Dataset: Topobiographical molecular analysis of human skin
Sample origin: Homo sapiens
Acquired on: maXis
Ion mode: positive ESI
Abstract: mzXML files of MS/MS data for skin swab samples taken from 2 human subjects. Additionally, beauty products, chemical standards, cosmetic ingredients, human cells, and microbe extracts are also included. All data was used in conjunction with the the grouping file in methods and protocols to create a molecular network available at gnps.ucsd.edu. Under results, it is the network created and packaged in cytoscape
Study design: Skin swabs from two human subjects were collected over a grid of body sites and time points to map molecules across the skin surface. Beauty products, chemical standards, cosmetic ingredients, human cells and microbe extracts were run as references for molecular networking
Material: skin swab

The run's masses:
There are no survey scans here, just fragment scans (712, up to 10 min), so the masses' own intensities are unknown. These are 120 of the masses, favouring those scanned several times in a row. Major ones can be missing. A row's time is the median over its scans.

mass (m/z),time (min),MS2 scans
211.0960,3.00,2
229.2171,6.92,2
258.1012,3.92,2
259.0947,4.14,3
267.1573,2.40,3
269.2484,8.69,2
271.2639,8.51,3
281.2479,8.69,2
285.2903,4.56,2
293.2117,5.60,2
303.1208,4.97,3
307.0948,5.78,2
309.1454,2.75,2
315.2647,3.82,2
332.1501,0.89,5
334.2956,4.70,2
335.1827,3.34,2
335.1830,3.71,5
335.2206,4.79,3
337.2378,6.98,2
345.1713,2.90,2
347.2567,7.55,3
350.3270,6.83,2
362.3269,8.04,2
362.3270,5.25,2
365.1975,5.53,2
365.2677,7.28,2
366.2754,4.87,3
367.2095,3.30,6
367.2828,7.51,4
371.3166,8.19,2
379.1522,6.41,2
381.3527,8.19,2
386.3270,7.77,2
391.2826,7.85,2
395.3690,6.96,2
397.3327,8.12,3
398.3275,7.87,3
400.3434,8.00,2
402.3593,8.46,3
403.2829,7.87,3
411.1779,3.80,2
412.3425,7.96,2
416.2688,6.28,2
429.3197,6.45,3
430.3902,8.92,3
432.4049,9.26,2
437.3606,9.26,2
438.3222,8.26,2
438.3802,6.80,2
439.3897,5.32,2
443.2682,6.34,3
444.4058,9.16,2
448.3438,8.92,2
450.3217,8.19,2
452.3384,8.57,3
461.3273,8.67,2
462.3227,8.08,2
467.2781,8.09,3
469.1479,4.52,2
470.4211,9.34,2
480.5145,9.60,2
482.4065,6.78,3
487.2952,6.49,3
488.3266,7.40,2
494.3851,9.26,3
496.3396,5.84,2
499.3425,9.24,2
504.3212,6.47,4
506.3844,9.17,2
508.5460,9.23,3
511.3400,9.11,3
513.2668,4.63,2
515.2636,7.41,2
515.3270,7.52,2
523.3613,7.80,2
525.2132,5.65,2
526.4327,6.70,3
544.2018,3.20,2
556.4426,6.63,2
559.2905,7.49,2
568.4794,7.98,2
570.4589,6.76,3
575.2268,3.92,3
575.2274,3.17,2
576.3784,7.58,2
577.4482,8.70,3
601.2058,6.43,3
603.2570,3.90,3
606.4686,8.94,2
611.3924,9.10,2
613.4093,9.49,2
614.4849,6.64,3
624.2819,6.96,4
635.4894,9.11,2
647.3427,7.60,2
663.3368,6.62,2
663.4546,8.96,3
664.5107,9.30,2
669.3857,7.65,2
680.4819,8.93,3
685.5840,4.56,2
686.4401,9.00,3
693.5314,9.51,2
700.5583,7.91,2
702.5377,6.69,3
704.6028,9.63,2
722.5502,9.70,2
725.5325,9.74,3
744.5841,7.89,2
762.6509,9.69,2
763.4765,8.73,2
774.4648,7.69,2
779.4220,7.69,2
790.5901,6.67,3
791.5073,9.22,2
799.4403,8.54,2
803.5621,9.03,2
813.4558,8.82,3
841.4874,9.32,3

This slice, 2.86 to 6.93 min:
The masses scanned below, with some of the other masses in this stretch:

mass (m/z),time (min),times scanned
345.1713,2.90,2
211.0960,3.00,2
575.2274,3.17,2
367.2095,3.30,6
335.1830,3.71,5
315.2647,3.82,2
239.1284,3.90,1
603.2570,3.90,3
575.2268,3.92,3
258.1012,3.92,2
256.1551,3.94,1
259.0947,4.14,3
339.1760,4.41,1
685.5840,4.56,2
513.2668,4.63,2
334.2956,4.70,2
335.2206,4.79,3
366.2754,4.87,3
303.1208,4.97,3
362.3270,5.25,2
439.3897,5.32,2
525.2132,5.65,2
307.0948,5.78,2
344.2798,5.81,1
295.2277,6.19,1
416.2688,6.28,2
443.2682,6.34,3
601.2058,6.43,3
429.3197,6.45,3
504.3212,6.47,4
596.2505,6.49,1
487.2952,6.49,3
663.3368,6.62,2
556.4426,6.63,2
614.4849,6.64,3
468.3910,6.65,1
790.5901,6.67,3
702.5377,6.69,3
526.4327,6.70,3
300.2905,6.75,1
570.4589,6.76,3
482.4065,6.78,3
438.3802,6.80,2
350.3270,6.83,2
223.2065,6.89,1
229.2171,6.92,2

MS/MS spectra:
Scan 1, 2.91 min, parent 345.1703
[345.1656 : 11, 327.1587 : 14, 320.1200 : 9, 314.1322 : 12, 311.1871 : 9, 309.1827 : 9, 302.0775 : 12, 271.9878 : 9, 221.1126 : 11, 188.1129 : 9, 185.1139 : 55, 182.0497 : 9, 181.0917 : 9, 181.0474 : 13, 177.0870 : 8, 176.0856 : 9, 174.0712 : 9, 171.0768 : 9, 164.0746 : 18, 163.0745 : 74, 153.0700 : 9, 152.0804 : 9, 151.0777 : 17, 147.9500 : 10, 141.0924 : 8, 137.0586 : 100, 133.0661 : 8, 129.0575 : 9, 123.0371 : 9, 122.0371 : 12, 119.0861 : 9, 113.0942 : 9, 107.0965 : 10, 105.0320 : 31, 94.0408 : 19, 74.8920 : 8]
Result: Ion formula C20H25O5+; adduct and structure open. Estimated probability 0.97.
Peak assignments: m/z 105.0320 C7H5O+; m/z 113.0942 C7H13O+; m/z 119.0861 C9H11+; m/z 137.0586 C8H9O2+; m/z 153.0700 C12H9+; m/z 163.0745 C10H11O2+; m/z 181.0474 C9H9O4+; m/z 327.1587 C20H23O4+ loss of H2O; m/z 345.1656 C20H25O5+ (precursor)
Chance of each structure: 13% 3,4-Divanillyltetrahydrofuran, COc1cc(CC2COCC2Cc2ccc(O)c(OC)c2)ccc1O as [M+H]+; 13% Secoisolariciresinol, COc1cc(CC(CO)C(CO)Cc2ccc(O)c(OC)c2)ccc1O as [M+H-H2O]+; 74% something else

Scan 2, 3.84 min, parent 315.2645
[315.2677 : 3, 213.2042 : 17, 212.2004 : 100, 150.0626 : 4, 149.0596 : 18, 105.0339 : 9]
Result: Ion formula C17H35N2O3+; adduct and structure open. Estimated probability 0.99.
Peak assignments: m/z 105.0339 C7H5O+; m/z 149.0596 C9H9O2+; m/z 212.2004 C13H26NO+
Chance of each structure for C17H34N2O3 [M+H]+: 53% 2-[3-(decanoylamino)propyl-dimethylazaniumyl]acetate, CCCCCCCCCC(=O)NCCC[N+](C)(C)CC(=O)[O-]; 47% something else

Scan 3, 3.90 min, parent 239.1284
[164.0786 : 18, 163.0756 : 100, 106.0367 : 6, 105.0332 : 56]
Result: C13H19O4+; most likely C13H18O4 as [M+H]+. No structure assigned. Estimated probability 0.98. Likely class: Benzene and substituted derivatives.
Peak assignments: m/z 105.0332 C7H5O+; m/z 163.0756 C10H11O2+ loss of C3H8O2

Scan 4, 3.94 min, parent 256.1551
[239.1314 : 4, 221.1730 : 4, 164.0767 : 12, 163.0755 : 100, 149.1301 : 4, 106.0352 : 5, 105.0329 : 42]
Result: Appears at about the same time as scan 3, and the two masses fit one molecule, C13H18O4, as [M+H]+ there and [M+NH4]+ here. The ion is then C13H22NO4+.
Peak assignments: m/z 105.0329 C7H5O+; m/z 163.0755 C10H11O2+
Chance of each structure for C13H18O4 [M+NH4]+: 28% 1-(2-hydroxypropoxy)propan-2-yl benzoate, CC(O)COCC(C)OC(=O)c1ccccc1; 9% 1-(1-hydroxypropan-2-yloxy)propan-2-yl benzoate, CC(CO)OCC(C)OC(=O)c1ccccc1; 7% 2-(2-hydroxypropoxy)propyl benzoate, CC(O)COC(C)COC(=O)c1ccccc1; 3% 2-(1-hydroxypropan-2-yloxy)propyl benzoate, CC(CO)OC(C)COC(=O)c1ccccc1; 53% something else

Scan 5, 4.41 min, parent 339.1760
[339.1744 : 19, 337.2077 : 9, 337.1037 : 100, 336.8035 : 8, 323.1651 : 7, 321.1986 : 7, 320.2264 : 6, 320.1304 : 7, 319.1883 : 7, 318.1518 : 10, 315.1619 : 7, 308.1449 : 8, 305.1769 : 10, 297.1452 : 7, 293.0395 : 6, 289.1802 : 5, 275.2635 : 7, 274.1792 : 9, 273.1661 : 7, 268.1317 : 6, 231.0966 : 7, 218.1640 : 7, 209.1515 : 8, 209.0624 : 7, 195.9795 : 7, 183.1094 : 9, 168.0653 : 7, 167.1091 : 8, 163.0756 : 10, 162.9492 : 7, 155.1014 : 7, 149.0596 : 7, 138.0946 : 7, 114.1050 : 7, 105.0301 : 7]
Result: Ion formula probably C16H28NaO6+. This ion alone may not settle the call. Much of the strong signal is not assigned to this ion.

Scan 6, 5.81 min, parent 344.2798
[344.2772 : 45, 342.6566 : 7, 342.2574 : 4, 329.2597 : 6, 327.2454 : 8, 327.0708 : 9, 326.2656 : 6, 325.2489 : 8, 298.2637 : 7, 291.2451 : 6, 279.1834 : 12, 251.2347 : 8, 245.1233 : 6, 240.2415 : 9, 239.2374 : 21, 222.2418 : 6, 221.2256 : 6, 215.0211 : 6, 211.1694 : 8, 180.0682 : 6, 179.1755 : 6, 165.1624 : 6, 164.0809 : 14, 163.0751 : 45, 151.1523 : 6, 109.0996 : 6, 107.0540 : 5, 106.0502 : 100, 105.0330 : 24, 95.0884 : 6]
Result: Ion formula C19H38NO4+; adduct and structure open. Estimated probability 0.94.
Peak assignments: m/z 105.0330 C7H5O+; m/z 106.0502 C3H8NO3+; m/z 109.0996 C8H13+; m/z 163.0751 C10H11O2+; m/z 165.1624 C12H21+; m/z 211.1694 C13H23O2+; m/z 221.2256 C16H29+; m/z 239.2374 C16H31O+; m/z 251.2347 C17H31O+ loss of C2H7NO3; m/z 326.2656 C19H36NO3+ loss of H2O; m/z 344.2772 C19H38NO4+ (precursor)

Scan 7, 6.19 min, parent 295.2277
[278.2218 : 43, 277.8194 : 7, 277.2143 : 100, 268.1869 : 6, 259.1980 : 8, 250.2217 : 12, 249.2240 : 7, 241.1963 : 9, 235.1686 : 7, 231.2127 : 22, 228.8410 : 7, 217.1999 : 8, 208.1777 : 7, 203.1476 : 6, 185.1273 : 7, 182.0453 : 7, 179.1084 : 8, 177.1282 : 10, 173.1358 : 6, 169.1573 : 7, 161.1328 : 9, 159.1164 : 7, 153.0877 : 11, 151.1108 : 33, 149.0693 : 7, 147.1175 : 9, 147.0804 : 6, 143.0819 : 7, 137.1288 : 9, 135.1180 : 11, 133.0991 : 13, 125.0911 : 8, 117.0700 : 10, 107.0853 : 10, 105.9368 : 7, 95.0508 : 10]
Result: Ion formula C18H31O3+; adduct and structure open. Estimated probability 0.99.
Peak assignments: m/z 107.0853 C8H11+; m/z 117.0700 C9H9+; m/z 133.0991 C10H13+; m/z 147.0804 C10H11O+; m/z 147.1175 C11H15+; m/z 151.1108 C10H15O+; m/z 159.1164 C12H15+; m/z 161.1328 C12H17+; m/z 169.1573 C11H21O+; m/z 177.1282 C12H17O+; m/z 235.1686 C15H23O2+ loss of C3H8O; m/z 241.1963 C18H25+ loss of 3 H2O; m/z 277.2143 C18H29O2+ loss of H2O

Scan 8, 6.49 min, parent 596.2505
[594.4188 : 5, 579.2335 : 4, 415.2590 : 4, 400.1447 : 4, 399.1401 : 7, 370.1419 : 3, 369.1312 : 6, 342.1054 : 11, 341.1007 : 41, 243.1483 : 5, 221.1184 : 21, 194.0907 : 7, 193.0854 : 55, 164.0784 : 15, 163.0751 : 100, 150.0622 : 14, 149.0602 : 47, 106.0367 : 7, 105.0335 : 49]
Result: Ion formula C32H38NO10+; adduct and structure open. Estimated probability 0.93.
Peak assignments: m/z 105.0335 C7H5O+; m/z 149.0602 C9H9O2+; m/z 163.0751 C10H11O2+; m/z 193.0854 C11H13O3+; m/z 341.1007 C19H17O6+; m/z 369.1312 C21H21O6+; m/z 399.1401 C22H23O7+; m/z 415.2590 C29H35O2+

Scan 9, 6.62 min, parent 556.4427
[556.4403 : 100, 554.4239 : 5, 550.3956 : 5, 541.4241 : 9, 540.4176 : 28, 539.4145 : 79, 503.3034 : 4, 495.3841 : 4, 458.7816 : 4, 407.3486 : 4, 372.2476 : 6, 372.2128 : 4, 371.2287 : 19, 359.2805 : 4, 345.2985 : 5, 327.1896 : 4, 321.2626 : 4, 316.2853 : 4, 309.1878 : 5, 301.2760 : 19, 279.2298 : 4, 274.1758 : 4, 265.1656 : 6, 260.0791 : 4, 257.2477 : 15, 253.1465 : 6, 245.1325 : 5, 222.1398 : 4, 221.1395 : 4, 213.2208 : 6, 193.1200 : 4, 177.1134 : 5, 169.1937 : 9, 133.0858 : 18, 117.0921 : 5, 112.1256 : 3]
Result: Ion formula C28H62NO9+; adduct and structure open. Estimated probability 1.00. Likely class: Organooxygen compounds.
Peak assignments: m/z 117.0921 C6H13O2+; m/z 133.0858 C6H13O3+; m/z 169.1937 C12H25+; m/z 193.1200 C12H17O2+; m/z 213.2208 C14H29O+; m/z 257.2477 C16H33O2+; m/z 279.2298 C18H31O2+; m/z 321.2626 C17H37O5+; m/z 371.2287 C16H35O9+; m/z 407.3486 C26H47O3+; m/z 495.3841 C26H55O8+ loss of C2H7NO; m/z 539.4145 C28H59O9+ loss of NH3; m/z 556.4403 C28H62NO9+ (precursor)

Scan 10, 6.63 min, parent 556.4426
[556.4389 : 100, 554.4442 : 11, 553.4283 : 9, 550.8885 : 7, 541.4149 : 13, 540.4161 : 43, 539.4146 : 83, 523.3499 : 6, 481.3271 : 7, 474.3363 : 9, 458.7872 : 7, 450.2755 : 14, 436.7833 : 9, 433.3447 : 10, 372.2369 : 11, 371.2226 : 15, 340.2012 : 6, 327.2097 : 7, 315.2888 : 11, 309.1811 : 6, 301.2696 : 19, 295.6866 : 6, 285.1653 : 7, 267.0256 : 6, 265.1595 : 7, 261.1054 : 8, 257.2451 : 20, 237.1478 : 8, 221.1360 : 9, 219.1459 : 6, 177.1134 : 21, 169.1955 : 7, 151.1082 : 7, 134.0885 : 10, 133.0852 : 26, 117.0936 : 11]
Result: Ion formula C28H62NO9+; adduct and structure open. Estimated probability 1.00. Likely class: Organooxygen compounds.
Peak assignments: m/z 133.0852 C6H13O3+; m/z 169.1955 C12H25+; m/z 221.1360 C10H21O5+; m/z 237.1478 C14H21O3+; m/z 257.2451 C16H33O2+; m/z 301.2696 C18H37O3+; m/z 371.2226 C16H35O9+; m/z 539.4146 C28H59O9+ loss of NH3; m/z 556.4389 C28H62NO9+ (precursor)

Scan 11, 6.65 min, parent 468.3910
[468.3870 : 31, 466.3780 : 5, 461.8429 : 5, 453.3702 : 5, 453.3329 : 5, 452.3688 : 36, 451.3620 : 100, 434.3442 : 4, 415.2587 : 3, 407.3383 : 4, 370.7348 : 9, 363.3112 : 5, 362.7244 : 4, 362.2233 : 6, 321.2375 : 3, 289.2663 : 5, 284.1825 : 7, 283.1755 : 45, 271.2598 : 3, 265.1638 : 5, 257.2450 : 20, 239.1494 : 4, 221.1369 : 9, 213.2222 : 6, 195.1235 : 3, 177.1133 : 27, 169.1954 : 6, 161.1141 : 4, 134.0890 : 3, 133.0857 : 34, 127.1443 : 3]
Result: Ion formula C24H54NO7+; adduct and structure open. Estimated probability 0.97.
Peak assignments: m/z 169.1954 C12H25+; m/z 213.2222 C14H29O+; m/z 257.2450 C16H33O2+; m/z 283.1755 C12H27O7+; m/z 434.3442 C23H48NO6+; m/z 451.3620 C24H51O7+ loss of NH3; m/z 468.3870 C24H54NO7+ (precursor)

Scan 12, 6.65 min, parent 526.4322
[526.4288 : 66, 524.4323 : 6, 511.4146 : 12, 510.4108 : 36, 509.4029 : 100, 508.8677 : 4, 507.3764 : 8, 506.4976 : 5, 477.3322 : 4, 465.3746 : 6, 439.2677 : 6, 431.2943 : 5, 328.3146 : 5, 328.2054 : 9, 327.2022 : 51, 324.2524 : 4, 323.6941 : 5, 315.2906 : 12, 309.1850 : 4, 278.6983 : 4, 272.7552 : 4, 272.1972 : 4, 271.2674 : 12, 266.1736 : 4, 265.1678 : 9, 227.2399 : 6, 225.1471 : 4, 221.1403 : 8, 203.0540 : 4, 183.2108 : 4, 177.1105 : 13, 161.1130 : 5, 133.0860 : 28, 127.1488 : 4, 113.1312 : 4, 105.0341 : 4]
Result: C27H60NO8+; most likely C27H56O8 as [M+NH4]+. No structure assigned. Estimated probability 0.92.
Peak assignments: m/z 127.1488 C9H19+; m/z 327.2022 C14H31O8+; m/z 465.3746 C25H53O7+ loss of C2H7NO; m/z 509.4029 C27H57O8+ loss of NH3; m/z 526.4288 C27H60NO8+ (precursor)
Chance of each structure for C27H56O8 [M+NH4]+: 15% CC(C)CCCCCCCCCCOCCOCCOCCOCCOCCOCCOCCO; 13% CCCCCCCCCCCCCOCCOCCOCCOCCOCCOCCOCCO; 72% something else

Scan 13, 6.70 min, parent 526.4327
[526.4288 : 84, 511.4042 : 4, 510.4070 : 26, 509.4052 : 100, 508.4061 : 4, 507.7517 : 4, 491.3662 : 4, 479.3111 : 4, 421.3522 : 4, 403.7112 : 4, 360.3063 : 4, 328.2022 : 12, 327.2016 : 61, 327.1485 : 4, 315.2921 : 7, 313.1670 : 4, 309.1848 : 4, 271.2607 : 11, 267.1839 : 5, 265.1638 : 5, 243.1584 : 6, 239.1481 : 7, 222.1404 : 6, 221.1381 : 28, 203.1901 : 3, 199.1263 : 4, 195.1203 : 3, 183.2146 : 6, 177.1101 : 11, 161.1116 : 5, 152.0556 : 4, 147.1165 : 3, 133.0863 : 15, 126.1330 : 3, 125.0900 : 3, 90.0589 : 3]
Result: C27H60NO8+; most likely C27H56O8 as [M+NH4]+. No structure assigned. Estimated probability 0.92. Likely class: Organooxygen compounds.
Peak assignments: m/z 239.1481 C10H23O6+; m/z 243.1584 C13H23O4+; m/z 265.1638 C12H25O6+; m/z 271.2607 C17H35O2+; m/z 327.2016 C14H31O8+; m/z 421.3522 C23H49O6+; m/z 509.4052 C27H57O8+ loss of NH3; m/z 526.4288 C27H60NO8+ (precursor)
Chance of each structure for C27H56O8 [M+NH4]+: 15% CC(C)CCCCCCCCCCOCCOCCOCCOCCOCCOCCOCCO; 13% CCCCCCCCCCCCCOCCOCCOCCOCCOCCOCCOCCO; 72% something else

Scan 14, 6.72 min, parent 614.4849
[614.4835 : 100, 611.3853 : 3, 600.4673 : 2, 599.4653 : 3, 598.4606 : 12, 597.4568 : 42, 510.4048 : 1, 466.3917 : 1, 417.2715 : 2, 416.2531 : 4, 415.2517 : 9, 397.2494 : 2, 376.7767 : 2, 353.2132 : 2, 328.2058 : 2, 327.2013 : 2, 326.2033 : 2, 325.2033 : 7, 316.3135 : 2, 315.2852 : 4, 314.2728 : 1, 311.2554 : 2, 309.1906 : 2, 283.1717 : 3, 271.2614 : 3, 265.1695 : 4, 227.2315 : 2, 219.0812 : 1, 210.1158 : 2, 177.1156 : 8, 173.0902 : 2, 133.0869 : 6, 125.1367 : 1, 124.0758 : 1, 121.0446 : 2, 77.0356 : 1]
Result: C31H68NO10+; most likely C31H64O10 as [M+NH4]+. No structure assigned. Estimated probability 0.93.
Peak assignments: m/z 133.0869 C6H13O3+; m/z 271.2614 C17H35O2+; m/z 283.1717 C12H27O7+; m/z 309.1906 C14H29O7+; m/z 311.2554 C19H35O3+; m/z 315.2852 C19H39O3+; m/z 327.2013 C14H31O8+; m/z 415.2517 C18H39O10+; m/z 597.4568 C31H65O10+ loss of NH3; m/z 614.4835 C31H68NO10+ (precursor)

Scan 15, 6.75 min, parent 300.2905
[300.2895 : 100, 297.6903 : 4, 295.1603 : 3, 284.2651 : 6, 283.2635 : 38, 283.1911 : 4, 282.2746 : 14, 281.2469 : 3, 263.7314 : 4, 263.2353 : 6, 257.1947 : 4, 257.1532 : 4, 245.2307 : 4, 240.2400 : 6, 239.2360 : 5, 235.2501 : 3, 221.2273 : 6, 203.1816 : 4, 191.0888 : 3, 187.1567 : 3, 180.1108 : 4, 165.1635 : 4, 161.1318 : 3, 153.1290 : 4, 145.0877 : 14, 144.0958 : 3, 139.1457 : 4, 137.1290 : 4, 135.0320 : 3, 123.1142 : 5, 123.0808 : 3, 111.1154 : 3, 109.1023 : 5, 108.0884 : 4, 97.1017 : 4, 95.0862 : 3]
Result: Ion formula C18H38NO2+; adduct and structure open. Estimated probability 1.00.
Peak assignments: m/z 95.0862 C7H11+; m/z 97.1017 C7H13+; m/z 109.1023 C8H13+; m/z 111.1154 C8H15+; m/z 123.0808 C8H11O+; m/z 139.1457 C10H19+; m/z 161.1318 C12H17+; m/z 221.2273 C16H29+; m/z 239.2360 C16H31O+ loss of C2H7NO; m/z 282.2746 C18H36NO+ loss of H2O; m/z 283.2635 C18H35O2+ loss of NH3; m/z 300.2895 C18H38NO2+ (precursor)
Chance of each structure for C18H37NO2 [M+H]+: 24% Palmitoylethanolamide, CCCCCCCCCCCCCCCC(=O)NCCO; 76% something else

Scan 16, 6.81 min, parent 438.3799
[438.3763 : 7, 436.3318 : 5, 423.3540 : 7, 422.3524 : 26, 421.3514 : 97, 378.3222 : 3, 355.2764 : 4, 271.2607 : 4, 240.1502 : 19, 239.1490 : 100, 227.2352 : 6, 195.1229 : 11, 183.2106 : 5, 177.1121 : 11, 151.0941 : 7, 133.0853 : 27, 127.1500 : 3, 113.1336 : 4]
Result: C23H52NO6+; most likely C23H48O6 as [M+NH4]+. No structure assigned. Estimated probability 0.94.
Peak assignments: m/z 151.0941 C6H15O4+; m/z 183.2106 C13H27+; m/z 195.1229 C8H19O5+; m/z 227.2352 C15H31O+; m/z 239.1490 C10H23O6+; m/z 421.3514 C23H49O6+ loss of NH3; m/z 438.3763 C23H52NO6+ (precursor)
Chance of each structure for C23H48O6 [M+NH4]+: 37% 2-[2-[2-[2-(2-tridecoxyethoxy)ethoxy]ethoxy]ethoxy]ethanol, CCCCCCCCCCCCCOCCOCCOCCOCCOCCO; 3% CCCCCCCCCCC(C)COCCOCCOCCOCCOCCO (in silico); 60% something else

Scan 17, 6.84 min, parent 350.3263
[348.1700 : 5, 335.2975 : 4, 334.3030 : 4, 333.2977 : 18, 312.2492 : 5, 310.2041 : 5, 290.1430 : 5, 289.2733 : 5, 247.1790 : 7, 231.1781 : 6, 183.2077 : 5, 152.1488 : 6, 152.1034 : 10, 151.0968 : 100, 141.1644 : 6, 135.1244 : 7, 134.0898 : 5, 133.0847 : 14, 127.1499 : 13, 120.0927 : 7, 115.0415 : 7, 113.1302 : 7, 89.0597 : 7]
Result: C19H44NO4+; most likely C19H40O4 as [M+NH4]+. No structure assigned. Estimated probability 0.94.
Peak assignments: m/z 113.1302 C8H17+; m/z 141.1644 C10H21+; m/z 151.0968 C6H15O4+; m/z 183.2077 C13H27+; m/z 289.2733 C17H37O3+ loss of C2H7NO; m/z 333.2977 C19H41O4+ loss of NH3
Chance of each structure for C19H40O4 [M+NH4]+: 10% 2-[2-(2-tridecoxyethoxy)ethoxy]ethanol, CCCCCCCCCCCCCOCCOCCOCCO; 4% 2-[2-[2-(11-methyldodecoxy)ethoxy]ethoxy]ethanol, CC(C)CCCCCCCCCCOCCOCCOCCO; 86% something else

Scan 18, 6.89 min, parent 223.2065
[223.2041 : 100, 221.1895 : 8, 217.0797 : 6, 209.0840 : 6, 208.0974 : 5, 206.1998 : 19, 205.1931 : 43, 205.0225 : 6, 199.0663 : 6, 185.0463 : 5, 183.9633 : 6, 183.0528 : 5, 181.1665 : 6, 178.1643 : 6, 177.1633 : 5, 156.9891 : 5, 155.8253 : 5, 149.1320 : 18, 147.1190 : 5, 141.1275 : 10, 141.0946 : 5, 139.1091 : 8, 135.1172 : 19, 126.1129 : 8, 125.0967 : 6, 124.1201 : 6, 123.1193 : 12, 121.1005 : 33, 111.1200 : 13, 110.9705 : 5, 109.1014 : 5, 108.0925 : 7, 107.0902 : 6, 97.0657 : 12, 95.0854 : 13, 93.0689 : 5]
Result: Ion formula C15H27O+; adduct and structure open. Estimated probability 1.00.
Peak assignments: m/z 93.0689 C7H9+; m/z 95.0854 C7H11+; m/z 97.0657 C6H9O+; m/z 109.1014 C8H13+; m/z 121.1005 C9H13+; m/z 125.0967 C8H13O+ loss of C7H14; m/z 135.1172 C10H15+ loss of C5H12O; m/z 139.1091 C9H15O+ loss of C6H12; m/z 141.1275 C9H17O+ loss of C6H10; m/z 149.1320 C11H17+ loss of C4H10O; m/z 177.1633 C13H21+ loss of C2H6O; m/z 205.1931 C15H25+ loss of H2O; m/z 223.2041 C15H27O+ (precursor)
Chance of each structure for C15H26O [M+H]+: 24% Bisabolol, CC(C)=CCCC(C)(O)C1CC=C(C)CC1; 6% nerolidol, C=CC(C)(O)CCC=C(C)CCC=C(C)C; 70% something else

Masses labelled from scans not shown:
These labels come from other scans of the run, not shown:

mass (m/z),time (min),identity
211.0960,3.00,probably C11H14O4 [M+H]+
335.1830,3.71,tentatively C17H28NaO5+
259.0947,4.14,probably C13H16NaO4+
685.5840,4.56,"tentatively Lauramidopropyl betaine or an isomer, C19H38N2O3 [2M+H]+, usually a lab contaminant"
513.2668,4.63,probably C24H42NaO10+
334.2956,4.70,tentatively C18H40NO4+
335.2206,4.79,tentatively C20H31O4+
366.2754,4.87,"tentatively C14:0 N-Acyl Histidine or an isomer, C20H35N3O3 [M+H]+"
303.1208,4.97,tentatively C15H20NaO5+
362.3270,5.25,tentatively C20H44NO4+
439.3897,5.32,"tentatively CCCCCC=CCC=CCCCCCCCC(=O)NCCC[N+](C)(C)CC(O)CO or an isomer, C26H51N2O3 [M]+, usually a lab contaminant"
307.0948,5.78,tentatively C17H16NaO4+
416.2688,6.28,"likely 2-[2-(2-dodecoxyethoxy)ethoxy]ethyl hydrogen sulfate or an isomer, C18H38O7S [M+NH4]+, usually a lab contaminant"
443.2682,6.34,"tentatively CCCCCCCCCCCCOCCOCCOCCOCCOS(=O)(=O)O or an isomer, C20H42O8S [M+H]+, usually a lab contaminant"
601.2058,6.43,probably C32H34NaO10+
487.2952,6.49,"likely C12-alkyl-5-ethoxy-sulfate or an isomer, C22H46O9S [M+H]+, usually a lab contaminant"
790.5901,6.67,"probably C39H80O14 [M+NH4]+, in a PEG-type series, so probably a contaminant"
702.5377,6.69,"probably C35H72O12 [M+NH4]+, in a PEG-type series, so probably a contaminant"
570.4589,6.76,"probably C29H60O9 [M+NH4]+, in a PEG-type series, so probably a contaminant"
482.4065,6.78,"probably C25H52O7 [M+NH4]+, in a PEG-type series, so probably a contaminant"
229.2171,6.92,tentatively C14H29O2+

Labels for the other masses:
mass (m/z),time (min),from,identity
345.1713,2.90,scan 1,C20H25O5+
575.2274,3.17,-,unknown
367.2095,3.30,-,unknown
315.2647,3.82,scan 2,C17H35N2O3+
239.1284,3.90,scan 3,probably C13H18O4 [M+H]+
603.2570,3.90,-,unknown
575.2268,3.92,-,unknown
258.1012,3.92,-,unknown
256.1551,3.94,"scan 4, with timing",probably [M+NH4]+ of the molecule that gives 239.1284 (C13H18O4)
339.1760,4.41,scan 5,tentatively C16H28NaO6+ (the spectrum may be mixed)
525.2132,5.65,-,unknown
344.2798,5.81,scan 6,C19H38NO4+
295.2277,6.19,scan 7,C18H31O3+
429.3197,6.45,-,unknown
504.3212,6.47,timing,"probably [M+NH4]+ of the molecule that gives 487.2952 (likely C12-alkyl-5-ethoxy-sulfate or an isomer), usually a lab contaminant"
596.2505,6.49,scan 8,C32H38NO10+
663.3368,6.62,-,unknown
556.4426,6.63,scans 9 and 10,C28H62NO9+
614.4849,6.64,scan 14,"probably C31H64O10 [M+NH4]+, in a PEG-type series, so probably a contaminant"
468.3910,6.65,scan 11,C24H54NO7+
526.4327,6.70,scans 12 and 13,"probably C27H56O8 [M+NH4]+, in a PEG-type series, so probably a contaminant"
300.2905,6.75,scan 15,C18H38NO2+
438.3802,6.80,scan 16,"probably C23H48O6 [M+NH4]+, in a PEG-type series, so probably a contaminant"
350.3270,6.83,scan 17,"probably C19H40O4 [M+NH4]+, in a PEG-type series, so probably a contaminant"
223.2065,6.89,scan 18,C15H27O+

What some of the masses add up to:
- At 3.90 min, 2 masses probably come from one molecule, C13H18O4: 239.1284 [M+H]+ and 256.1551 [M+NH4]+.
- At 6.49 min, 2 masses probably come from one molecule, likely C12-alkyl-5-ethoxy-sulfate or an isomer (C22H46O9S), usually a lab contaminant: 487.2952 [M+H]+ and 504.3212 [M+NH4]+.